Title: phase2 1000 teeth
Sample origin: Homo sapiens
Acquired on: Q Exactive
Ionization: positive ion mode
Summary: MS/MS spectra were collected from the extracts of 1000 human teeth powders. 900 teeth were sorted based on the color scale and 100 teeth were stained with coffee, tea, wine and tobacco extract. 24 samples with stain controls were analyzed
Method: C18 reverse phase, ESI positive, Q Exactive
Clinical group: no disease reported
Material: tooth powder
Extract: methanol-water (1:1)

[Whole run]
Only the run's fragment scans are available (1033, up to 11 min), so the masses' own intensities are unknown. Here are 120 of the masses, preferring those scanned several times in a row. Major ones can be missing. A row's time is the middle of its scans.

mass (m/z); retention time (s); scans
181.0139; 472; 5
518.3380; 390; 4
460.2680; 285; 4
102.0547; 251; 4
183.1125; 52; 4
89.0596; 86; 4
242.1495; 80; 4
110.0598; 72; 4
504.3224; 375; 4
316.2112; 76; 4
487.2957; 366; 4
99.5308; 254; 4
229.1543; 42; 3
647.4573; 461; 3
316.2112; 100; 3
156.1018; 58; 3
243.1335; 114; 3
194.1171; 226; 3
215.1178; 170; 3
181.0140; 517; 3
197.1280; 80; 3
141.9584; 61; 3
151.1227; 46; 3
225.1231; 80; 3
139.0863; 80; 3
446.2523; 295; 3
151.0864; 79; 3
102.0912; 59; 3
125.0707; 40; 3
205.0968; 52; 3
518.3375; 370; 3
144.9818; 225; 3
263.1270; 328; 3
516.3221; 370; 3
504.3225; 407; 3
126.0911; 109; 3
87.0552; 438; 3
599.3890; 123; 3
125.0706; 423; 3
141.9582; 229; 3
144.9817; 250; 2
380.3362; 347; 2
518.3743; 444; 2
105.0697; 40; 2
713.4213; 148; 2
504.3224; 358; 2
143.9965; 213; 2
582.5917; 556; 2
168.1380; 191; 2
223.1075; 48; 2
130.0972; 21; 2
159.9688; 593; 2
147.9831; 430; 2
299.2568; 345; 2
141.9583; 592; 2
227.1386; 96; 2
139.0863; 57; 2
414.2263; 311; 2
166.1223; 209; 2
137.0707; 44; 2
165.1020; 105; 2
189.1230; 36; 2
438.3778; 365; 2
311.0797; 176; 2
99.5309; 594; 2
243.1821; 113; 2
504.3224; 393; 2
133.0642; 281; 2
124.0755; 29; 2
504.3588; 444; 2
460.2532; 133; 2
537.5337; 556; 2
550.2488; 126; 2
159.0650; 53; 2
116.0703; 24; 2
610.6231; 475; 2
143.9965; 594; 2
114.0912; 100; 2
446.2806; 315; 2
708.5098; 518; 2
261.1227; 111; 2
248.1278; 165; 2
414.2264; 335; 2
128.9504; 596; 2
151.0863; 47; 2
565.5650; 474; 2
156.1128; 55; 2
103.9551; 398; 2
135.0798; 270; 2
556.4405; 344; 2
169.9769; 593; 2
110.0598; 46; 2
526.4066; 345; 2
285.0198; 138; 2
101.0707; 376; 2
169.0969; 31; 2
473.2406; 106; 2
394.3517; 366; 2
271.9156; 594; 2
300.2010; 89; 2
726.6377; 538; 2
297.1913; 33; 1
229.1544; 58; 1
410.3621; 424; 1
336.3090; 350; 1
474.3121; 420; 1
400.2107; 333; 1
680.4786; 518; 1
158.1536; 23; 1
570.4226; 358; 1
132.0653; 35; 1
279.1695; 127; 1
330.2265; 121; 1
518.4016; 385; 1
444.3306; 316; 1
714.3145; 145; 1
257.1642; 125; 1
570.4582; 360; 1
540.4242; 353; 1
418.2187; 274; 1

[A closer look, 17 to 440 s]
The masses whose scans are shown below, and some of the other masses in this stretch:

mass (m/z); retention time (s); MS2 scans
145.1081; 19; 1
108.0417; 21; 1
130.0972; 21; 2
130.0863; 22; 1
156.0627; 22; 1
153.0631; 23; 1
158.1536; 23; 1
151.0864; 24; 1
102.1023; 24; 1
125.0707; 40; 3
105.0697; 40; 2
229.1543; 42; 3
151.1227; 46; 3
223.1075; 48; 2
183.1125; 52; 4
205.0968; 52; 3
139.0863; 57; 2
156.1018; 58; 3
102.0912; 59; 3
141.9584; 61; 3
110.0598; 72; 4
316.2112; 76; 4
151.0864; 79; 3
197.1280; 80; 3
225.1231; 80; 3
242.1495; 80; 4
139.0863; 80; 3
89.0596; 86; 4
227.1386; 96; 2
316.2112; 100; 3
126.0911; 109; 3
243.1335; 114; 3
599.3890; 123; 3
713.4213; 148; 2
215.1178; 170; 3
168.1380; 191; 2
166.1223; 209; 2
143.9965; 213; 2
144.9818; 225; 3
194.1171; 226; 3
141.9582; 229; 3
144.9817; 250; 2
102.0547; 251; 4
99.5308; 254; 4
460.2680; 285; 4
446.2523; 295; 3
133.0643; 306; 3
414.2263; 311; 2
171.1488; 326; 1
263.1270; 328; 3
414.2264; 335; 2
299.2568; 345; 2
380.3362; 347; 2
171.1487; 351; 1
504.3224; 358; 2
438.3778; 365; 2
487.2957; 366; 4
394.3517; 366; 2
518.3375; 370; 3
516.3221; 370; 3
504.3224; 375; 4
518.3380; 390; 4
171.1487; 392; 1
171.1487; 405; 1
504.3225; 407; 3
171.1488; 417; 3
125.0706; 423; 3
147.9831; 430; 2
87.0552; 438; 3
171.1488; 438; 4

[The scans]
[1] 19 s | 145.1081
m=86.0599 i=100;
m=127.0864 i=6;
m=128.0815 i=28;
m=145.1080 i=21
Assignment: [M+H]+ of C5H12N4O, probably 4-guanidinobutanamide, NC(=O)CCCN=C(N)N. Likely class: Carboxylic acids and derivatives.
Candidates for C5H12N4O [M+H]+, with the chance of each:
4-guanidinobutanamide, NC(=O)CCCN=C(N)N (0.86)
4-(hydrazinylmethylideneamino)butanamide, NN=CNCCCC(N)=O (0.04)
other (0.10)
Peak formulas, by exact mass:
86.0599 C4H8NO+ (*CCCC(N)=O)
128.0815 C5H10N3O+ (NH3 lost)
145.1080 precursor

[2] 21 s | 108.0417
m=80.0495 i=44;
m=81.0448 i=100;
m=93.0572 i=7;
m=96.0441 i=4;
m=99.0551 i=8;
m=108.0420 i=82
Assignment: Formula: undetermined. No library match.

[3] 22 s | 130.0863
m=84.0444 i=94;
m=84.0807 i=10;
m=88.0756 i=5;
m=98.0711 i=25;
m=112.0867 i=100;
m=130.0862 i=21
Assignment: Likely formula C6H11NO2 ([M+H]+, ion C6H12NO2+).

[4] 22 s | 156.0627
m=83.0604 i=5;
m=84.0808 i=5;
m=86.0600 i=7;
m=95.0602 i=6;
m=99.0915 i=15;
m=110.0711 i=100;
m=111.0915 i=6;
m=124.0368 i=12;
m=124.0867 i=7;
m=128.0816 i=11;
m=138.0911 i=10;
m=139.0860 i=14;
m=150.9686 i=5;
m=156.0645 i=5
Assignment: Tentative composition C5H11NNaO3+. Another ion of the same compound would help confirm this.

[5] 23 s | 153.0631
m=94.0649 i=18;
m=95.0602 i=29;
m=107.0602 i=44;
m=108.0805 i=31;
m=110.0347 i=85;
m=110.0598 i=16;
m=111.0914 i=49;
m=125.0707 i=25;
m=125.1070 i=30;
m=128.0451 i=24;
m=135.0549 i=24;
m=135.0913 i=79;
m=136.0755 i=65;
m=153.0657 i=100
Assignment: Likely formula C7H8N2O2 ([M+H]+, ion C7H9N2O2+).

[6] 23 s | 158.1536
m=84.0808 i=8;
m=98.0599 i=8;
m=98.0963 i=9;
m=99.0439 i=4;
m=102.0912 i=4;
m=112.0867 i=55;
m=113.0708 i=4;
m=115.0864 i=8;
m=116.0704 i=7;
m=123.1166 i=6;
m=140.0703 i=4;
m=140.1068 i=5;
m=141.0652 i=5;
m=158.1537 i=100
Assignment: Tentative composition C9H20NO+.

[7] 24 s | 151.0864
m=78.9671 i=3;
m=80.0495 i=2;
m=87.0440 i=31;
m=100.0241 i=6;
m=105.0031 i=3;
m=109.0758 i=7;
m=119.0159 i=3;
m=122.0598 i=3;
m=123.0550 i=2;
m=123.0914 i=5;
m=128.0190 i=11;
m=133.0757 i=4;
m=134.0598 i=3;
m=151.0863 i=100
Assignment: Composition C8H11N2O+; not identified further. This scan alone may not settle the call.

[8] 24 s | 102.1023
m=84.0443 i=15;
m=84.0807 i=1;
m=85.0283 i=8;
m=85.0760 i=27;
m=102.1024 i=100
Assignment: Likely formula C4H11N3 ([M+H]+, ion C4H12N3+).
Candidates for C4H11N3 [M+H]+, with the chance of each:
2-propylguanidine, CCCN=C(N)N (0.11)
other (0.89)
Peak formulas, by exact mass:
85.0760 C4H9N2+ (NH3 lost)
102.1024 precursor

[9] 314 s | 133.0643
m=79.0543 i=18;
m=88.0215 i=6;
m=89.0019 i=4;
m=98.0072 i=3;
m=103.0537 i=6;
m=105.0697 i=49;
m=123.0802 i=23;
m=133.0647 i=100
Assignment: Composition C9H9O+; not identified further. Likely class: Benzene and substituted derivatives.
Peak formulas, by exact mass:
79.0543 C6H7+ (C3H2O lost)
103.0537 C8H7+ (CH2O lost)
105.0697 C8H9+ (CO lost)
133.0647 precursor

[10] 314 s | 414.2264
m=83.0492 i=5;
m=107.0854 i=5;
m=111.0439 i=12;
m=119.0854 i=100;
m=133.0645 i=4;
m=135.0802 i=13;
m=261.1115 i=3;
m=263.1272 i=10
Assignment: Composition C24H32NO5+; not identified further.
Peak formulas, by exact mass:
83.0492 C5H7O+
107.0854 C8H11+
111.0439 C6H7O2+
119.0854 C9H11+
133.0645 C9H9O+
135.0802 C9H11O+
263.1272 C15H19O4+

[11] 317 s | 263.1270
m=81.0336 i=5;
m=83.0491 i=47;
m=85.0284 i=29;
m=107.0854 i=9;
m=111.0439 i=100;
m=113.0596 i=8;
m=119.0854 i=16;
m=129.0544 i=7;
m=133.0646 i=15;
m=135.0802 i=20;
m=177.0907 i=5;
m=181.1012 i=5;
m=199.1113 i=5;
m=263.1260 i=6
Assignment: Composition C15H19O4+; not identified further.
Peak formulas, by exact mass:
81.0336 C5H5O+
83.0491 C5H7O+
85.0284 C4H5O2+
107.0854 C8H11+
111.0439 C6H7O2+
113.0596 C6H9O2+
119.0854 C9H11+
129.0544 C6H9O3+
133.0646 C9H9O+
135.0802 C9H11O+
177.0907 C11H13O2+ (C4H6O2 lost)
181.1012 C14H13+
199.1113 C14H15O+ (CH2O2 + H2O lost)
263.1260 precursor

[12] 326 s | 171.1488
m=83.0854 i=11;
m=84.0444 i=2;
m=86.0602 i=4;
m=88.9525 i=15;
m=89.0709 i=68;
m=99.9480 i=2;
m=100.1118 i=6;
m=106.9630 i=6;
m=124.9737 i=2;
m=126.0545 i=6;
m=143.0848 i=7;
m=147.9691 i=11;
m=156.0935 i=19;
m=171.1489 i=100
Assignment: Likely formula C9H18N2O ([M+H]+, ion C9H19N2O+).
Candidates for C9H18N2O [M+H]+, with the chance of each:
2-amino-N-cyclohexylpropanamide, CC(N)C(=O)NC1CCCCC1 (0.10)
other (0.90)
Peak formulas, by exact mass:
83.0854 C6H11+ (C3H8N2O lost)
86.0602 C4H8NO+ (C5H11N lost)
89.0709 C3H9N2O+ (C6H10 lost)
100.1118 C6H14N+ (C3H5NO lost)
171.1489 precursor

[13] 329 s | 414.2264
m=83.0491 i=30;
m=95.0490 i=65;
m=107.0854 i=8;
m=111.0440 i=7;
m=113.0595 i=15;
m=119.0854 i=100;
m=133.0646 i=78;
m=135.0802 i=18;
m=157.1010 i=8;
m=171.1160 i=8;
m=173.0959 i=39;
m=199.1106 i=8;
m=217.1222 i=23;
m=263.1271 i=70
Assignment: Likely formula C24H28O5 ([M+NH4]+, ion C24H32NO5+).
Peak formulas, by exact mass:
83.0491 C5H7O+
95.0490 C6H7O+
107.0854 C8H11+
111.0440 C6H7O2+
113.0595 C6H9O2+
119.0854 C9H11+
133.0646 C9H9O+
135.0802 C9H11O+
157.1010 C12H13+
171.1160 C13H15+
173.0959 C12H13O+
199.1106 C14H15O+
217.1222 C14H17O2+
263.1271 C15H19O4+

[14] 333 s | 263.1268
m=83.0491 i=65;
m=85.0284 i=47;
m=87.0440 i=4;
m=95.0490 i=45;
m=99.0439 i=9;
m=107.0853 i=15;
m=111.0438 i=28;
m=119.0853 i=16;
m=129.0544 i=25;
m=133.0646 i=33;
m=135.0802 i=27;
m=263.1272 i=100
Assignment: Composition C15H19O4+; not identified further.
Peak formulas, by exact mass:
83.0491 C5H7O+
85.0284 C4H5O2+
87.0440 C4H7O2+
95.0490 C6H7O+
99.0439 C5H7O2+
107.0853 C8H11+
111.0438 C6H7O2+
119.0853 C9H11+
129.0544 C6H9O3+
133.0646 C9H9O+
135.0802 C9H11O+
263.1272 precursor

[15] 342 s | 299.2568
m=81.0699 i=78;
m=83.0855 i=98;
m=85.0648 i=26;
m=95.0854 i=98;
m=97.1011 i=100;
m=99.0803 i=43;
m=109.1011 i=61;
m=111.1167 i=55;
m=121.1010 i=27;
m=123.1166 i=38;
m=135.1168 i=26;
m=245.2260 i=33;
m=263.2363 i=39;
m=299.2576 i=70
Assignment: Composition C18H35O3+; not identified further.
Peak formulas, by exact mass:
81.0699 C6H9+
83.0855 C6H11+
85.0648 C5H9O+
95.0854 C7H11+
97.1011 C7H13+
99.0803 C6H11O+
109.1011 C8H13+
111.1167 C8H15+
121.1010 C9H13+
123.1166 C9H15+
135.1168 C10H15+
245.2260 C18H29+ (3 H2O lost)
263.2363 C18H31O+ (2 H2O lost)
299.2576 precursor

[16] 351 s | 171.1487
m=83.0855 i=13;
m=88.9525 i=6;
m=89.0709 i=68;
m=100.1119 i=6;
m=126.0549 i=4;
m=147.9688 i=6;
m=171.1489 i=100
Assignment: Likely formula C9H18N2O ([M+H]+, ion C9H19N2O+).
Candidates for C9H18N2O [M+H]+, with the chance of each:
2-amino-N-cyclohexylpropanamide, CC(N)C(=O)NC1CCCCC1 (0.10)
other (0.90)
Peak formulas, by exact mass:
83.0855 C6H11+ (C3H8N2O lost)
89.0709 C3H9N2O+ (C6H10 lost)
100.1119 C6H14N+ (C3H5NO lost)
171.1489 precursor

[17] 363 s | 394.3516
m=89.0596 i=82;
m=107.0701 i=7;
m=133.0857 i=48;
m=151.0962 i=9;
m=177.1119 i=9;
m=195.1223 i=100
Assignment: Likely formula C21H44O5 ([M+NH4]+, ion C21H48NO5+). Likely class: Organooxygen compounds.
Candidates for C21H44O5 [M+NH4]+, with the chance of each:
2-[2-[2-(2-tridecoxyethoxy)ethoxy]ethoxy]ethanol, CCCCCCCCCCCCCOCCOCCOCCOCCO (0.13)
2-[2-[2-(2-tridecan-7-yloxyethoxy)ethoxy]ethoxy]ethanol, CCCCCCC(CCCCCC)OCCOCCOCCOCCO (0.06)
CCCCCCCCCCCC(C)OCCOCCOCCOCCO (in silico) (0.04)
other (0.77)
Peak formulas, by exact mass:
107.0701 C4H11O3+
151.0962 C6H15O4+
195.1223 C8H19O5+

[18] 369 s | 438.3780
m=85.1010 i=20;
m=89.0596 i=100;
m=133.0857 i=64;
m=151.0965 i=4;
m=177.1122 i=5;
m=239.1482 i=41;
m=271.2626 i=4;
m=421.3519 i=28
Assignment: Likely formula C23H48O6 ([M+NH4]+, ion C23H52NO6+). Likely class: Organooxygen compounds.
Peak formulas, by exact mass:
85.1010 C6H13+
239.1482 C10H23O6+
421.3519 C23H49O6+ (NH3 lost)

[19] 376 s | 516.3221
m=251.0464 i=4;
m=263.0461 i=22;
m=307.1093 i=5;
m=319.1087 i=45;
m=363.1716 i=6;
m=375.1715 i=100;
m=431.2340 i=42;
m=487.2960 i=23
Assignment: Composition C30H47NO4P+; not identified further. Another ion of the same compound would help confirm this.
Peak formulas, by exact mass:
263.0461 C13H12O4P+
307.1093 C16H20O4P+
319.1087 C17H20O4P+
363.1716 C20H28O4P+
375.1715 C21H28O4P+
431.2340 C25H36O4P+ (C5H11N lost)
487.2960 C29H44O4P+ (CH3N lost)

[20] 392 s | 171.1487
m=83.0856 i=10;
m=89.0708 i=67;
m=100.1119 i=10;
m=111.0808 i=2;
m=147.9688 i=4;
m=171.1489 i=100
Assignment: Likely formula C9H18N2O ([M+H]+, ion C9H19N2O+).
Candidates for C9H18N2O [M+H]+, with the chance of each:
1-Cyclohexyl-3-ethylurea, CCNC(=O)NC1CCCCC1 (0.24)
2-amino-N-cyclohexylpropanamide, CC(N)C(=O)NC1CCCCC1 (0.07)
other (0.69)
Peak formulas, by exact mass:
83.0856 C6H11+ (C3H8N2O lost)
89.0708 C3H9N2O+ (C6H10 lost)
100.1119 C6H14N+ (C3H5NO lost)
171.1489 precursor

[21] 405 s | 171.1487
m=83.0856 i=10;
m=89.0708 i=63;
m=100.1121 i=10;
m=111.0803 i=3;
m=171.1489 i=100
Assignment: Likely formula C9H18N2O ([M+H]+, ion C9H19N2O+).
Candidates for C9H18N2O [M+H]+, with the chance of each:
1-Cyclohexyl-3-ethylurea, CCNC(=O)NC1CCCCC1 (0.23)
2-amino-N-cyclohexylpropanamide, CC(N)C(=O)NC1CCCCC1 (0.07)
other (0.70)
Peak formulas, by exact mass:
83.0856 C6H11+ (C3H8N2O lost)
89.0708 C3H9N2O+ (C6H10 lost)
100.1121 C6H14N+ (C3H5NO lost)
111.0803 C7H11O+ (C2H8N2 lost)
171.1489 precursor

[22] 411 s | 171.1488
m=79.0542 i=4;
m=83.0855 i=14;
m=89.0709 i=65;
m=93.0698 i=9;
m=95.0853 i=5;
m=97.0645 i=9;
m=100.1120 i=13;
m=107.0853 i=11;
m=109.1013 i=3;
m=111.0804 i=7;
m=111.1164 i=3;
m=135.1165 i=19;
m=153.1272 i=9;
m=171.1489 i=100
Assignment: Likely formula C9H18N2O ([M+H]+, ion C9H19N2O+).
Candidates for C9H18N2O [M+H]+, with the chance of each:
2-amino-N-cyclohexylpropanamide, CC(N)C(=O)NC1CCCCC1 (0.17)
1-Cyclohexyl-3-ethylurea, CCNC(=O)NC1CCCCC1 (0.11)
2-(methylamino)-N-(1-methylcyclopentyl)acetamide, CNCC(=O)NC1(C)CCCC1 (0.08)
2-amino-N-(1-methylcyclopentyl)propanamide, CC(N)C(=O)NC1(C)CCCC1 (0.03)
other (0.61)
Peak formulas, by exact mass:
79.0542 C6H7+
83.0855 C6H11+ (C3H8N2O lost)
89.0709 C3H9N2O+ (C6H10 lost)
93.0698 C7H9+
95.0853 C7H11+ (C2H8N2O lost)
97.0645 C6H9O+ (C3H10N2 lost)
100.1120 C6H14N+ (C3H5NO lost)
107.0853 C8H11+
109.1013 C8H13+ (CH6N2O lost)
111.0804 C7H11O+ (C2H8N2 lost)
111.1164 C8H15+ (CH4N2O lost)
171.1489 precursor

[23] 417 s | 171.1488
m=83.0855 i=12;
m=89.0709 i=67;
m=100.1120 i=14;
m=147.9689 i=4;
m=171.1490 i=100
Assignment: Likely formula C9H18N2O ([M+H]+, ion C9H19N2O+).
Candidates for C9H18N2O [M+H]+, with the chance of each:
1-Cyclohexyl-3-ethylurea, CCNC(=O)NC1CCCCC1 (0.24)
2-amino-N-cyclohexylpropanamide, CC(N)C(=O)NC1CCCCC1 (0.07)
other (0.69)
Peak formulas, by exact mass:
83.0855 C6H11+ (C3H8N2O lost)
89.0709 C3H9N2O+ (C6H10 lost)
100.1120 C6H14N+ (C3H5NO lost)
171.1490 precursor

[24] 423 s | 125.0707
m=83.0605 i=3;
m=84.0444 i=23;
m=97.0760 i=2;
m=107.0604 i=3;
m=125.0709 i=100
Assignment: Composition C6H9N2O+; not identified further.
Peak formulas, by exact mass:
83.0605 C4H7N2+ (C2H2O lost)
84.0444 C4H6NO+ (C2H3N lost)
97.0760 C5H9N2+ (CO lost)
107.0604 C6H7N2+ (H2O lost)
125.0709 precursor

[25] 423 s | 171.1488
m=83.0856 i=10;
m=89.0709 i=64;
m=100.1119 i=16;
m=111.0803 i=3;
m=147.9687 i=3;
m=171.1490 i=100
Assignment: Likely formula C9H18N2O ([M+H]+, ion C9H19N2O+).
Candidates for C9H18N2O [M+H]+, with the chance of each:
1-Cyclohexyl-3-ethylurea, CCNC(=O)NC1CCCCC1 (0.24)
2-amino-N-cyclohexylpropanamide, CC(N)C(=O)NC1CCCCC1 (0.07)
other (0.69)
Peak formulas, by exact mass:
83.0856 C6H11+ (C3H8N2O lost)
89.0709 C3H9N2O+ (C6H10 lost)
100.1119 C6H14N+ (C3H5NO lost)
111.0803 C7H11O+ (C2H8N2 lost)
171.1490 precursor

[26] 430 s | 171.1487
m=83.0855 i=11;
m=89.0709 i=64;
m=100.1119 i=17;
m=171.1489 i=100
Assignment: Likely formula C9H18N2O ([M+H]+, ion C9H19N2O+).
Candidates for C9H18N2O [M+H]+, with the chance of each:
1-Cyclohexyl-3-ethylurea, CCNC(=O)NC1CCCCC1 (0.24)
2-amino-N-cyclohexylpropanamide, CC(N)C(=O)NC1CCCCC1 (0.07)
other (0.69)
Peak formulas, by exact mass:
83.0855 C6H11+ (C3H8N2O lost)
89.0709 C3H9N2O+ (C6H10 lost)
100.1119 C6H14N+ (C3H5NO lost)
171.1489 precursor

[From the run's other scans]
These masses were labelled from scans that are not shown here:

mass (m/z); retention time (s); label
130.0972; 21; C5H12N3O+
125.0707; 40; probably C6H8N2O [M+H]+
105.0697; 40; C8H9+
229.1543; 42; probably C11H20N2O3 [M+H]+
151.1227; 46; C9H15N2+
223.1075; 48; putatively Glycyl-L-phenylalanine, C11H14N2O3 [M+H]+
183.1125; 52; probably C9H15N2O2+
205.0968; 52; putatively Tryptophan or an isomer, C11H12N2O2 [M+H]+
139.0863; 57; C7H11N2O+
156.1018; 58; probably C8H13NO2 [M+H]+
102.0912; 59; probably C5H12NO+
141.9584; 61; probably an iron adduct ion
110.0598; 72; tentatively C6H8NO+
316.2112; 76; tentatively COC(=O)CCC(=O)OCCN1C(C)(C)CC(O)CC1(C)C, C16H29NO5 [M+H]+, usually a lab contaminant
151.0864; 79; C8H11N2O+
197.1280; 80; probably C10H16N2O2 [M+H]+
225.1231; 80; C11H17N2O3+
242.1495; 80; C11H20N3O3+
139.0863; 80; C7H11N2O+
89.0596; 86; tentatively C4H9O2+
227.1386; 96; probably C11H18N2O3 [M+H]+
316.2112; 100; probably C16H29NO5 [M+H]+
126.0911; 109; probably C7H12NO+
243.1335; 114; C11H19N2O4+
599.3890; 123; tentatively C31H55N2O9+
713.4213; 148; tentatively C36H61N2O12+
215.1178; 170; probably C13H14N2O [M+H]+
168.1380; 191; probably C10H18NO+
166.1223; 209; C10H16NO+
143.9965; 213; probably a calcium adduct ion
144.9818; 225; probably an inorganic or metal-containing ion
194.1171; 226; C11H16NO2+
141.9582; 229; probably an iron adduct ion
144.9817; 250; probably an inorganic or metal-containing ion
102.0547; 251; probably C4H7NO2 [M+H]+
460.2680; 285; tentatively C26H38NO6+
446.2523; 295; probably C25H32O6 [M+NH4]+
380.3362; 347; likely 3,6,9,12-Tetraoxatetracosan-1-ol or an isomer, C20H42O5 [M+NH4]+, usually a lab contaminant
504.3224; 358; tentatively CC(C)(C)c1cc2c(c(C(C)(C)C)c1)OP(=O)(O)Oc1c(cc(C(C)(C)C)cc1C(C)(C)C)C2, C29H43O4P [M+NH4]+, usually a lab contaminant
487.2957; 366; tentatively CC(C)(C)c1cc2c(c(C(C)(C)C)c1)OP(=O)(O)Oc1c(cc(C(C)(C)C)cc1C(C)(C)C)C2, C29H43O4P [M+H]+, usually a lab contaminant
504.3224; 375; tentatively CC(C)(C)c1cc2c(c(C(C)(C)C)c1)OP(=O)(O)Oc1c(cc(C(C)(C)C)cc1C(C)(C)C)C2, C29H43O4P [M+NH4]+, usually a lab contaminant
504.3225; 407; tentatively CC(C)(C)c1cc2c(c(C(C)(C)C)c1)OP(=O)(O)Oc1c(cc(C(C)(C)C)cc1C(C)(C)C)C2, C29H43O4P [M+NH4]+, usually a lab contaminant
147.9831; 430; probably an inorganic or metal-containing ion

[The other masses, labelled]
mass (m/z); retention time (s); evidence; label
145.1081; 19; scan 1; likely 4-guanidinobutanamide, C5H12N4O [M+H]+
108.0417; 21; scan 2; not assigned
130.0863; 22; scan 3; probably C6H11NO2 [M+H]+
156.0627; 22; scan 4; tentatively C5H11NNaO3+
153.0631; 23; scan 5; probably C7H8N2O2 [M+H]+
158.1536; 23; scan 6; tentatively C9H20NO+
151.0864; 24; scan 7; probably C8H11N2O+
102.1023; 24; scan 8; probably C4H11N3 [M+H]+
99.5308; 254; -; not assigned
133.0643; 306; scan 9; C9H9O+
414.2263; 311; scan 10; C24H32NO5+
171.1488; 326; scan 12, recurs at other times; probably C9H18N2O [M+H]+ (perhaps background, or a peak's tail)
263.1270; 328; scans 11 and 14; C15H19O4+
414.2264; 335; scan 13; probably C24H28O5 [M+NH4]+
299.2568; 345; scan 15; C18H35O3+
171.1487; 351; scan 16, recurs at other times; probably C9H18N2O [M+H]+ (perhaps background, or a peak's tail)
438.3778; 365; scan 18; probably C23H48O6 [M+NH4]+, in a PEG-type series, so probably a contaminant
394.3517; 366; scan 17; probably C21H44O5 [M+NH4]+, in a PEG-type series, so probably a contaminant
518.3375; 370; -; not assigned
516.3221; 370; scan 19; probably C30H47NO4P+
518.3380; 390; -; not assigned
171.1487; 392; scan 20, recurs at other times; probably C9H18N2O [M+H]+ (perhaps background, or a peak's tail)
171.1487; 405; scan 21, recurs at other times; probably C9H18N2O [M+H]+ (perhaps background, or a peak's tail)
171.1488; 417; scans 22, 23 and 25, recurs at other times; probably C9H18N2O [M+H]+ (perhaps background, or a peak's tail)
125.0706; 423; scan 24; C6H9N2O+
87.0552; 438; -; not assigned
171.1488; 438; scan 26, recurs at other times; probably C9H18N2O [M+H]+ (perhaps background, or a peak's tail)